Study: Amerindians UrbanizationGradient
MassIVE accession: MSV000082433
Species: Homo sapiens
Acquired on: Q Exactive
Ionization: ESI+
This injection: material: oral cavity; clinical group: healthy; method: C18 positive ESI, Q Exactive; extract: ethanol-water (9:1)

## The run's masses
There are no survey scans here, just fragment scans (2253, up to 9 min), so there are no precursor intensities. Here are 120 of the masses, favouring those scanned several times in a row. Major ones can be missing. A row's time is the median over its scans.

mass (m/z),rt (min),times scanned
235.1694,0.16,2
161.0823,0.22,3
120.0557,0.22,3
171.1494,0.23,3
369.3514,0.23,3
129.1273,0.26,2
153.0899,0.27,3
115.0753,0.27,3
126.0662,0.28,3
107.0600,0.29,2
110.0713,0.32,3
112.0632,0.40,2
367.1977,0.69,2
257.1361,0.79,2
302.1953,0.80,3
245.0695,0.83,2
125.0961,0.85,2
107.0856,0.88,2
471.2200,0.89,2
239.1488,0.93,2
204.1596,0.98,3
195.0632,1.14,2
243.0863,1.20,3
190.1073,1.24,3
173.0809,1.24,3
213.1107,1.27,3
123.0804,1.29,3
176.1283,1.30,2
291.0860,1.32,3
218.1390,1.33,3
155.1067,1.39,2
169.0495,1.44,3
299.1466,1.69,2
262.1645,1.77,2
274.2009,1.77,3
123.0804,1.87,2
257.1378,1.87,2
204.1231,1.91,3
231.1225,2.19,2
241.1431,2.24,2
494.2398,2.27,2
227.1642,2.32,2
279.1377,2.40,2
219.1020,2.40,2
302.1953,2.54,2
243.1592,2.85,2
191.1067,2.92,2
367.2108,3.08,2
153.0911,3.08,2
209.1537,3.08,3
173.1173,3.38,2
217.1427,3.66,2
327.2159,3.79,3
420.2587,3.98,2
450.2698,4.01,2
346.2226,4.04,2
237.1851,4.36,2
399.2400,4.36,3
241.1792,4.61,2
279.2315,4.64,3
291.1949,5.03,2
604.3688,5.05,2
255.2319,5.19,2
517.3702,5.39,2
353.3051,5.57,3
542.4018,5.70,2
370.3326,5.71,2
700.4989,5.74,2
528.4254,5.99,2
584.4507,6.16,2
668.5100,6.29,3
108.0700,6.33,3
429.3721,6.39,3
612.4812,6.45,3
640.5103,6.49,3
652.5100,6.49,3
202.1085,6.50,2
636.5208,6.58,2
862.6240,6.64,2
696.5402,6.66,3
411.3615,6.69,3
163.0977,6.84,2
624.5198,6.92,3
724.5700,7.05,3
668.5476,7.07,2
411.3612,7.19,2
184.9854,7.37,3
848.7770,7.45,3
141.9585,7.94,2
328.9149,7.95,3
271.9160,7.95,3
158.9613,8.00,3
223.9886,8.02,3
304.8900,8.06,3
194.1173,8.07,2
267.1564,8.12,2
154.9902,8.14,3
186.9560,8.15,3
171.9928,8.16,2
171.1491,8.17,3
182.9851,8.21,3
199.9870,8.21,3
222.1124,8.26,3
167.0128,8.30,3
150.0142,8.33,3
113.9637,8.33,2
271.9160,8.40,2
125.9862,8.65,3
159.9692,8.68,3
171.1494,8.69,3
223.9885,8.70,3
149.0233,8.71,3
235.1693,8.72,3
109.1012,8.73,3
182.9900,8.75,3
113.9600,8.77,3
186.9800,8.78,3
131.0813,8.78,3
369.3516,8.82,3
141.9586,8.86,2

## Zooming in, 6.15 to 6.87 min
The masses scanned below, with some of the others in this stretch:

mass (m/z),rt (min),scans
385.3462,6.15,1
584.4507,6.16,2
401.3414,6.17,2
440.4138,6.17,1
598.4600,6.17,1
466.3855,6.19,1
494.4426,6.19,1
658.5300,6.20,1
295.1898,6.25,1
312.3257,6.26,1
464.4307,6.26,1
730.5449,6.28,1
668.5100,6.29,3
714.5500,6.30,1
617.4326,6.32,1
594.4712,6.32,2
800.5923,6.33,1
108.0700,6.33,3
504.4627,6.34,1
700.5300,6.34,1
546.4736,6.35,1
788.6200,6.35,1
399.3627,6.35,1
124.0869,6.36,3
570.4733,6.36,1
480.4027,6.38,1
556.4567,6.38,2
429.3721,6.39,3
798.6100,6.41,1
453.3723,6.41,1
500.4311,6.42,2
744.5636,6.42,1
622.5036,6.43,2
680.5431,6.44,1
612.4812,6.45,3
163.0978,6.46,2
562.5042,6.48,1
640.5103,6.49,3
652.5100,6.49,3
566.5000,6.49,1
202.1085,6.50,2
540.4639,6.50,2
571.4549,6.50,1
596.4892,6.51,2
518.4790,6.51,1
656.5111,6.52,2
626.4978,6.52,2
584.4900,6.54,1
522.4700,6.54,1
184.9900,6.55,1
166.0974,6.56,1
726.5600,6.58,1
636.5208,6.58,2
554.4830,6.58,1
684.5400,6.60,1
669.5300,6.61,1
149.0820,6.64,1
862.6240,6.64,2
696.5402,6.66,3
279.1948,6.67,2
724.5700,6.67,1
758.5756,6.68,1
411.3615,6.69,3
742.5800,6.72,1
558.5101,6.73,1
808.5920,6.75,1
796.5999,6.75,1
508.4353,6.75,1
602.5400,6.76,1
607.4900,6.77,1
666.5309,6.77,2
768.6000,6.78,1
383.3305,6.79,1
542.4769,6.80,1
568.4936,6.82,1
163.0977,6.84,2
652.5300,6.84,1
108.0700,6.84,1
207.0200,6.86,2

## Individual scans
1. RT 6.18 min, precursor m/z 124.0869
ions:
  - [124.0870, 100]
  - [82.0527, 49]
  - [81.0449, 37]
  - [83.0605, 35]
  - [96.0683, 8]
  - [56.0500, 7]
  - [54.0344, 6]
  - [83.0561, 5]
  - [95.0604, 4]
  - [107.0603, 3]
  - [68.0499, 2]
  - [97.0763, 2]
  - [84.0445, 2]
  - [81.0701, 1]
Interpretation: Assigned product ions: 83.0605 C4H7N2+, 81.0449 C4H5N2+, 56.0500 C3H6N+, 54.0344 C3H4N+. Composition C6H10N3+; not identified further.

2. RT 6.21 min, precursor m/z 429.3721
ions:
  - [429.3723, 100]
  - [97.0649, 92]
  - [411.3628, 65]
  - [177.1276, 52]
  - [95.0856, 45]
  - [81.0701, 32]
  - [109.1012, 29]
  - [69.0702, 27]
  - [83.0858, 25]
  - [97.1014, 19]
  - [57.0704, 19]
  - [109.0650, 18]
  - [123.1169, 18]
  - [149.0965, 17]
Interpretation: Assigned ions: 411.3628 C29H47O+, 177.1276 C12H17O+, 109.1012 C8H13+, 97.0649 C6H9O+, 95.0856 C7H11+, 81.0701 C6H9+. Likely formula C29H48O2 ([M+H]+, ion C29H49O2+). Likely class: Steroids and steroid derivatives.

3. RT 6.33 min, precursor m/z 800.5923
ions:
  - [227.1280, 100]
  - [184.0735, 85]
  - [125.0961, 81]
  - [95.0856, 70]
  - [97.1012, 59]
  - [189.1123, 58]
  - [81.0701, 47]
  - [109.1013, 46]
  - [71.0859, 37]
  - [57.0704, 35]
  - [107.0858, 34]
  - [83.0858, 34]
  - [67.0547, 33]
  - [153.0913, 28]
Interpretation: Fragments with one fitting formula: 109.1013 C8H13+, 97.1012 C7H13+, 95.0856 C7H11+, 81.0701 C6H9+, 71.0859 C5H11+. Formula: undetermined. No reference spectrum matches.

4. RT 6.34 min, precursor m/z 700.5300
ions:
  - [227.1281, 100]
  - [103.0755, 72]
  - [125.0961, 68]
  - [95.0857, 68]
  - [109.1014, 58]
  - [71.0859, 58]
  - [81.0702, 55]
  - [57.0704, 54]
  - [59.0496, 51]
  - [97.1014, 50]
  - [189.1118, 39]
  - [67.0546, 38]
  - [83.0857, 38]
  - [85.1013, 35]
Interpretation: Fragments with one fitting formula: 109.1014 C8H13+, 103.0755 C5H11O2+, 95.0857 C7H11+, 81.0702 C6H9+, 71.0859 C5H11+. Ranked ion formulas (unconfirmed): C46H70NO4+, score 0.42; C39H75NO7P+, score 0.20. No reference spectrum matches.

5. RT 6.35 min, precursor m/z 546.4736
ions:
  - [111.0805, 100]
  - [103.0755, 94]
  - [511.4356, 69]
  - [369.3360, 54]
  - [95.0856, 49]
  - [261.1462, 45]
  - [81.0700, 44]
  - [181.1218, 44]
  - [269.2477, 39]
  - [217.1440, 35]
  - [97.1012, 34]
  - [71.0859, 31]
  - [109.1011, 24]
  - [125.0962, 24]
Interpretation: Neutral losses: H2O + NH3 to 511.4356. Ranked ion formulas (unconfirmed): C31H64NO6+, score 0.80. Assuming C31H64NO6+: fragments: 111.0805 C7H11O+, 103.0755 C5H11O2+. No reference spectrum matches.

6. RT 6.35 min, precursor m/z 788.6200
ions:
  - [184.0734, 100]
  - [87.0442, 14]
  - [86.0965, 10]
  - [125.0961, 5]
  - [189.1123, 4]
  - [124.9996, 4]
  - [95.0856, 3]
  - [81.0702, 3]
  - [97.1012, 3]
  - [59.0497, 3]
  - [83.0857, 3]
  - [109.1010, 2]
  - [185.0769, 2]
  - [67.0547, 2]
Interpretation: Fragment formulas: 184.0734 C5H15NO4P+, 87.0442 C4H7O2+. Lipid: PC 36:1 (C44H86NO8P, [M+H]+). Only the total of carbons and double bonds is known.

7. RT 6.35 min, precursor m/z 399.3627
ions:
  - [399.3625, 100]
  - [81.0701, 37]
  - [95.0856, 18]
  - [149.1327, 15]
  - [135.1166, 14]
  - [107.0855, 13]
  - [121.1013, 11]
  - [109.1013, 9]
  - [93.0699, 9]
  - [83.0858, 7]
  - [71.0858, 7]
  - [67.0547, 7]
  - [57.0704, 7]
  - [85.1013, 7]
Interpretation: Fragment formulas: 149.1327 C11H17+, 95.0856 C7H11+, 81.0701 C6H9+. Composition C28H47O+; not identified further.

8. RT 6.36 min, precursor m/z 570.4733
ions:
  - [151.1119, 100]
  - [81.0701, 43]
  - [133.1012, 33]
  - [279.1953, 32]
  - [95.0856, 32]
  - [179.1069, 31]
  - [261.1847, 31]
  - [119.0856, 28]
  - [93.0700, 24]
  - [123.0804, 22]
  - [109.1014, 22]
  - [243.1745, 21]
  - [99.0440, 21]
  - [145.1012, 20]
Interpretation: Best ion formula, uncertain: C33H64NO6+.

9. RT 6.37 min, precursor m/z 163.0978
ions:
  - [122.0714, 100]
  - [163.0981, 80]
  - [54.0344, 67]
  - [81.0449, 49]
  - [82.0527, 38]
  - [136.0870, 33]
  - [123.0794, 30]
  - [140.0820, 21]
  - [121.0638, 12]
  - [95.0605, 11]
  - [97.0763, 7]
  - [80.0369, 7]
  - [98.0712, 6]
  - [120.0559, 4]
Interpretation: Fragment formulas: 122.0714 C6H8N3+, 81.0449 C4H5N2+, 54.0344 C3H4N+. Composition C8H11N4+; not identified further.

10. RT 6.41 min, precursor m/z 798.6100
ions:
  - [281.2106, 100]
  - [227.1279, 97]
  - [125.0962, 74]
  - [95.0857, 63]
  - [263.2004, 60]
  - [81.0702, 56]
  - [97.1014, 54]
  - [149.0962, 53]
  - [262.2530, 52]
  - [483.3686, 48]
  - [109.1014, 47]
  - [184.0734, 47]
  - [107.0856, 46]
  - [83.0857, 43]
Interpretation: Fragments with one fitting formula: 149.0962 C10H13O+, 109.1014 C8H13+, 97.1014 C7H13+, 95.0857 C7H11+, 81.0702 C6H9+. Formula: undetermined. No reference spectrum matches.

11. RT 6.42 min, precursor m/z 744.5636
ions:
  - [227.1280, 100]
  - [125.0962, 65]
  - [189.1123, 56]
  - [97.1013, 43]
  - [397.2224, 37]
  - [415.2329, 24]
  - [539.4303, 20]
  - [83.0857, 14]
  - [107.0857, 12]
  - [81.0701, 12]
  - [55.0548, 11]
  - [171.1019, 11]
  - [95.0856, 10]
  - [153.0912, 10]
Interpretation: Best ion formula, uncertain: C41H78NO10+.

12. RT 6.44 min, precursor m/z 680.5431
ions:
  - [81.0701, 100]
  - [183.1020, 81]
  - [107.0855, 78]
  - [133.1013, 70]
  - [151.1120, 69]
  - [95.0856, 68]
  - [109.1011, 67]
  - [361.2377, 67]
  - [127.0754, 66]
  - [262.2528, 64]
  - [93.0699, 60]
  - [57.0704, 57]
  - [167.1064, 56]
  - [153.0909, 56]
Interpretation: Best ion formula, uncertain: C40H74NO7+. Another ion of the same compound would help confirm this.

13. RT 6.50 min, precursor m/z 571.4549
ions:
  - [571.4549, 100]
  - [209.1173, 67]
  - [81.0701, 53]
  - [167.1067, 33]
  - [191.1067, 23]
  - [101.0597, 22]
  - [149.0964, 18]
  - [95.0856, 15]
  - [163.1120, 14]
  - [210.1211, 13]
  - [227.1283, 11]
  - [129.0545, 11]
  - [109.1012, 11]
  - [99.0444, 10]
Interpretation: Fragments with one fitting formula: 163.1120 C11H15O+, 149.0964 C10H13O+, 101.0597 C5H9O2+, 95.0856 C7H11+, 81.0701 C6H9+. Ranked ion formulas (unconfirmed): C33H63O7+, score 0.42. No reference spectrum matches.

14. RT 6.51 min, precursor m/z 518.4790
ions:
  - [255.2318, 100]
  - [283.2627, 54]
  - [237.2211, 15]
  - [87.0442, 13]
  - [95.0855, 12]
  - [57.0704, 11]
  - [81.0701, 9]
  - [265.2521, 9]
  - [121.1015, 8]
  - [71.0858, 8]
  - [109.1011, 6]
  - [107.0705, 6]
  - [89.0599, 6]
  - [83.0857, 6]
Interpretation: Assigned product ions: 283.2627 C18H35O2+, 255.2318 C16H31O2+, 237.2211 C16H29O+, 87.0442 C4H7O2+. Best ion formula, uncertain: C30H64NO5+.

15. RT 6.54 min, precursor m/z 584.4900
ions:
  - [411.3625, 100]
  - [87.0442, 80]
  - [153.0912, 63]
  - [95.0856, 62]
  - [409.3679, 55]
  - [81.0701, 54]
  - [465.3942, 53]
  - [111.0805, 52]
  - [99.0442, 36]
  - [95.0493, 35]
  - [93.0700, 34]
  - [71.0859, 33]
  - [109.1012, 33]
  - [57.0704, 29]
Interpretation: Peaks explained: 465.3942 C29H53O4+, 409.3679 C26H49O3+, 153.0912 C9H13O2+, 95.0856 C7H11+, 87.0442 C4H7O2+, 81.0701 C6H9+. Best ion formula, uncertain: C34H66NO6+.

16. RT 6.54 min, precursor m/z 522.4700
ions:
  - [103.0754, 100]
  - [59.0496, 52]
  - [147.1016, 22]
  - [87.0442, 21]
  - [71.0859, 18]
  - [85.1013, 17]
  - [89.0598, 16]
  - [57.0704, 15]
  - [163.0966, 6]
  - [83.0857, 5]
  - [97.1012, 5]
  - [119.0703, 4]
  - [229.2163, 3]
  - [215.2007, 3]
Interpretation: Fragments with one fitting formula: 147.1016 C7H15O3+, 103.0754 C5H11O2+, 87.0442 C4H7O2+, 71.0859 C5H11+, 59.0496 C3H7O+. Formula: undetermined. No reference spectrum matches.

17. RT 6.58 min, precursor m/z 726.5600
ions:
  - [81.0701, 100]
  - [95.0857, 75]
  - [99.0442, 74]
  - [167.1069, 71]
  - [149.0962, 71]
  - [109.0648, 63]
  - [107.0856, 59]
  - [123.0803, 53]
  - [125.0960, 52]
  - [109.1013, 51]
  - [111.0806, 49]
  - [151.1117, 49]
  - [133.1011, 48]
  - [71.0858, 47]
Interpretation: Fragments with one fitting formula: 149.0962 C10H13O+, 107.0856 C8H11+, 99.0442 C5H7O2+, 95.0857 C7H11+, 81.0701 C6H9+. Formula: undetermined. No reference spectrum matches.

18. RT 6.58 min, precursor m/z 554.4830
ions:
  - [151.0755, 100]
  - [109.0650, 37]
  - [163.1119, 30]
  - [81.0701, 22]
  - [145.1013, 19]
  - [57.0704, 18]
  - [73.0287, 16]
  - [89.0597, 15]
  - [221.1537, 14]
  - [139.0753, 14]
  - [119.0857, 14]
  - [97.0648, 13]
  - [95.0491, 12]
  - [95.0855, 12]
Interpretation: Fragments with one fitting formula: 163.1119 C11H15O+, 145.1013 C11H13+, 109.0650 C7H9O+, 81.0701 C6H9+, 57.0704 C4H9+. Formula: undetermined. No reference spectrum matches.

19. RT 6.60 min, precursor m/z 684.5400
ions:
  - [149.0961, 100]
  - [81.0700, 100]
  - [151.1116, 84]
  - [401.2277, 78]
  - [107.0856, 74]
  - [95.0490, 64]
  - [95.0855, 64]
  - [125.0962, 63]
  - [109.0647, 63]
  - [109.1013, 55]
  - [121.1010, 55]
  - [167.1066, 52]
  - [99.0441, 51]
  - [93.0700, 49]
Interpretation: Assigned ions: 149.0961 C10H13O+, 81.0700 C6H9+. Best ion formula, uncertain: C39H74NO8+.

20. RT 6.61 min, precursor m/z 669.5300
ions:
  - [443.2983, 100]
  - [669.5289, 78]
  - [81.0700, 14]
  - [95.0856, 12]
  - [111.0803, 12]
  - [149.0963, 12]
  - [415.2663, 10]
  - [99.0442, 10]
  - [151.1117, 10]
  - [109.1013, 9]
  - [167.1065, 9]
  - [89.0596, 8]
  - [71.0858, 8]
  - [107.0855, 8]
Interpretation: Fragments with one fitting formula: 149.0963 C10H13O+, 109.1013 C8H13+, 99.0442 C5H7O2+, 95.0856 C7H11+, 81.0700 C6H9+. Formula: undetermined. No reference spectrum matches.

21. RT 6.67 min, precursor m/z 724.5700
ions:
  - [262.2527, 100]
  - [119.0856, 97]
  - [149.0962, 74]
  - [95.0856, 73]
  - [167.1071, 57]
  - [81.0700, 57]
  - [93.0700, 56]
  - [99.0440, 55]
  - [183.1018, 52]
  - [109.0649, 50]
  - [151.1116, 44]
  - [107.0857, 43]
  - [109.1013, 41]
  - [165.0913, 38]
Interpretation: Tentatively the lipid HexCer 36:3;O2 (C42H77NO8, [M+H]+). A better scan would help confirm this.

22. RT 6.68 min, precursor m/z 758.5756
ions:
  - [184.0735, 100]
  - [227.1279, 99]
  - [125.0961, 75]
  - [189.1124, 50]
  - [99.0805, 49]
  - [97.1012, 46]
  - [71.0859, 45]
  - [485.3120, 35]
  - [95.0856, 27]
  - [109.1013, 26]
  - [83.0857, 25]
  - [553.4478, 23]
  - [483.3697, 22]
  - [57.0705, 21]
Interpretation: Fragments with one fitting formula: 109.1013 C8H13+, 99.0805 C6H11O+, 97.1012 C7H13+, 95.0856 C7H11+, 71.0859 C5H11+. Formula: undetermined. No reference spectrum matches.

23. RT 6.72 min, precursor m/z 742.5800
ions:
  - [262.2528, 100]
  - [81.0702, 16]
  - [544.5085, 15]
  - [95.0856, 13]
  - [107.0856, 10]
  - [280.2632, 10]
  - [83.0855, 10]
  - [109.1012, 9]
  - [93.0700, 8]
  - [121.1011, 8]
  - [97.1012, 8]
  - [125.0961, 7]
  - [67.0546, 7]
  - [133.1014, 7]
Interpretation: Assigned product ions: 544.5085 C36H66NO2+, 262.2528 C18H32N+, 95.0856 C7H11+, 81.0702 C6H9+. Likely the lipid HexCer 36:2;O3 (C42H79NO9, [M+H]+).

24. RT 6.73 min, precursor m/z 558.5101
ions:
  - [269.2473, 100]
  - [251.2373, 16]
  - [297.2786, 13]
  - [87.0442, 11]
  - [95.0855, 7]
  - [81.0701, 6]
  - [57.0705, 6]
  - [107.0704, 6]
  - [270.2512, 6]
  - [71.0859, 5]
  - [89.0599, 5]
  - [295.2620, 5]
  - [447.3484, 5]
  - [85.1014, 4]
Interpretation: Assigned product ions: 297.2786 C19H37O2+, 269.2473 C17H33O2+, 251.2373 C17H31O+. Best ion formula, uncertain: C33H68NO5+.

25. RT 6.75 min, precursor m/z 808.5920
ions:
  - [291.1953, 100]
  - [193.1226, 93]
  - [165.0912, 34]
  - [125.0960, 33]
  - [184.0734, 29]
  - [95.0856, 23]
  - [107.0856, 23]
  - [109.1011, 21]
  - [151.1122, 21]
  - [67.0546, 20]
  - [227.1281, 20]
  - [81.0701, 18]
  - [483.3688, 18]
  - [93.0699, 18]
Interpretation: Fragments with one fitting formula: 151.1122 C10H15O+, 109.1011 C8H13+, 107.0856 C8H11+, 95.0856 C7H11+, 67.0546 C5H7+. Formula: undetermined. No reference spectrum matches.

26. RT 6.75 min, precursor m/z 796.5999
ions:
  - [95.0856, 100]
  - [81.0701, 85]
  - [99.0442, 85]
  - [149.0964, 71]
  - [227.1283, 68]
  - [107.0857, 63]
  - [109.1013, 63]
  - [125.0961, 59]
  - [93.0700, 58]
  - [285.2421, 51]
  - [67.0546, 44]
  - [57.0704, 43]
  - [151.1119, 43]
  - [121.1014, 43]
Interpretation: Fragments with one fitting formula: 149.0964 C10H13O+, 107.0857 C8H11+, 99.0442 C5H7O2+, 95.0856 C7H11+, 81.0701 C6H9+. Formula: undetermined. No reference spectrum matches.

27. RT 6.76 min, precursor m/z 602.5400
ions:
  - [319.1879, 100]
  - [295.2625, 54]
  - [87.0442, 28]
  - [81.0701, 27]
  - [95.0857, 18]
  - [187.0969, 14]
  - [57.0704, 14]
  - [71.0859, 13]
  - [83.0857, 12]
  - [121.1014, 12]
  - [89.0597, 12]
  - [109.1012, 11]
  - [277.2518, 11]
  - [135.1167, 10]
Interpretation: Fragments with one fitting formula: 95.0857 C7H11+, 87.0442 C4H7O2+, 81.0701 C6H9+, 71.0859 C5H11+, 57.0704 C4H9+. Formula: undetermined. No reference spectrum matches.

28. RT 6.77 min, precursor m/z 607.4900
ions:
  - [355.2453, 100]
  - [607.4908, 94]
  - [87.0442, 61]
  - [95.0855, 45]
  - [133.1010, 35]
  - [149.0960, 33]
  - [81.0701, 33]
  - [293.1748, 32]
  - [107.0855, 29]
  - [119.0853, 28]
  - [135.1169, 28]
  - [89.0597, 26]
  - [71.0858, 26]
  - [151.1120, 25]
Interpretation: Best ion formula, uncertain: C37H67O6+. A better scan would help confirm this.

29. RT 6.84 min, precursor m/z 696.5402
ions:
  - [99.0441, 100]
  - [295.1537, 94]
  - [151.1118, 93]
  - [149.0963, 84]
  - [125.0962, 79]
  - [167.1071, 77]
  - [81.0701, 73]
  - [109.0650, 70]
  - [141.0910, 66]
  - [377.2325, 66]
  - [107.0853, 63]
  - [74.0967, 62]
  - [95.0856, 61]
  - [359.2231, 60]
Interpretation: Fragments with one fitting formula: 151.1118 C10H15O+, 149.0963 C10H13O+, 109.0650 C7H9O+, 99.0441 C5H7O2+, 81.0701 C6H9+. Ranked ion formulas (unconfirmed): C40H74NO8+, score 0.85. The first would be C40H73NO8 as [M+H]+. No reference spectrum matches.

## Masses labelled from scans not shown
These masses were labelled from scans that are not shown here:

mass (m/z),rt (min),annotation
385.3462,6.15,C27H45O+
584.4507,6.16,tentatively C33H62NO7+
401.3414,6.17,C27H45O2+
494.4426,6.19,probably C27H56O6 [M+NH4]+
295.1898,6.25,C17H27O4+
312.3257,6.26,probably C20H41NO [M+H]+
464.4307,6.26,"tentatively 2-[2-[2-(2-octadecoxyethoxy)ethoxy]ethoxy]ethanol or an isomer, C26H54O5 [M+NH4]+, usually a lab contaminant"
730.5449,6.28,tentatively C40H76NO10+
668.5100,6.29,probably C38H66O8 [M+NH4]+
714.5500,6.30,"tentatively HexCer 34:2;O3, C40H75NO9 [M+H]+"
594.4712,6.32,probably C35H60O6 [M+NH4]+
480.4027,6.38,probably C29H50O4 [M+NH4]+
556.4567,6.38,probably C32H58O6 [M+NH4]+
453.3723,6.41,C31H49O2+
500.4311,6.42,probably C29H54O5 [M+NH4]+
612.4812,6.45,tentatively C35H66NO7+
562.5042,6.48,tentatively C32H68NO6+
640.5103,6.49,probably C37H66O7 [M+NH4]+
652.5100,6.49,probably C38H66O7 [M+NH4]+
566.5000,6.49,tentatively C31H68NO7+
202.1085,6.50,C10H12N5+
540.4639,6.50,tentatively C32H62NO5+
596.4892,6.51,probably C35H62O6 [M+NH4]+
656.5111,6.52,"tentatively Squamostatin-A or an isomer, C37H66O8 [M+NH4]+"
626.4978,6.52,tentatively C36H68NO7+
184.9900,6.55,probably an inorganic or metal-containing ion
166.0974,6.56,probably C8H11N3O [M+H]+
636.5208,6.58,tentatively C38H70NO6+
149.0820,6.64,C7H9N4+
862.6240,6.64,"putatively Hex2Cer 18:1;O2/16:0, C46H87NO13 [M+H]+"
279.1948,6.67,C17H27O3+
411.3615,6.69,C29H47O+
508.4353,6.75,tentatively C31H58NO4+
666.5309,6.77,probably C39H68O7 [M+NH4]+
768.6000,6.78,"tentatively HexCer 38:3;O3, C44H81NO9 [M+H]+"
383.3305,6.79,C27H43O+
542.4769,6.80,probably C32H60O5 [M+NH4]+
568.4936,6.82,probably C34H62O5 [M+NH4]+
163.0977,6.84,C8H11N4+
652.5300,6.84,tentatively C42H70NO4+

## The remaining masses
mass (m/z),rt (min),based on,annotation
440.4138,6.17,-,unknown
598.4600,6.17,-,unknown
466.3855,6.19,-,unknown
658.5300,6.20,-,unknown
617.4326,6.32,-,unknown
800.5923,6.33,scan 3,unknown
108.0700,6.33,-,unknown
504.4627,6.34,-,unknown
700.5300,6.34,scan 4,unknown
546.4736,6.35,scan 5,unknown
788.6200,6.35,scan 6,"PC 36:1, C44H86NO8P [M+H]+"
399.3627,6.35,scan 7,C28H47O+
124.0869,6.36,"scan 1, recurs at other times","C6H10N3+ (perhaps background, or a peak's tail)"
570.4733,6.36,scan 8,tentatively C33H64NO6+
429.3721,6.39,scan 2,probably C29H48O2 [M+H]+
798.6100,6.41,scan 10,unknown
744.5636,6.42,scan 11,tentatively C41H78NO10+
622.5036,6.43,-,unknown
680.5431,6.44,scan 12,tentatively C40H74NO7+
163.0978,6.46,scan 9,C8H11N4+
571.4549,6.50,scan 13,unknown
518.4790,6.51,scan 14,tentatively C30H64NO5+
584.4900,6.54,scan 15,tentatively C34H66NO6+
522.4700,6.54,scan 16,unknown
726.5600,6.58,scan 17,unknown
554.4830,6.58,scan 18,unknown
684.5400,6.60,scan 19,tentatively C39H74NO8+
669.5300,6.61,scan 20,unknown
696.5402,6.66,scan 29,unknown
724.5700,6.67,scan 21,"tentatively HexCer 36:3;O2, C42H77NO8 [M+H]+"
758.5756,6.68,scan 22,unknown
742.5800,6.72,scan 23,"likely HexCer 36:2;O3, C42H79NO9 [M+H]+"
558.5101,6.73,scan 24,tentatively C33H68NO5+
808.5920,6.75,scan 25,unknown
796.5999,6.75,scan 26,unknown
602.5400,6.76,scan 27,unknown
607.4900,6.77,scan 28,tentatively C37H67O6+
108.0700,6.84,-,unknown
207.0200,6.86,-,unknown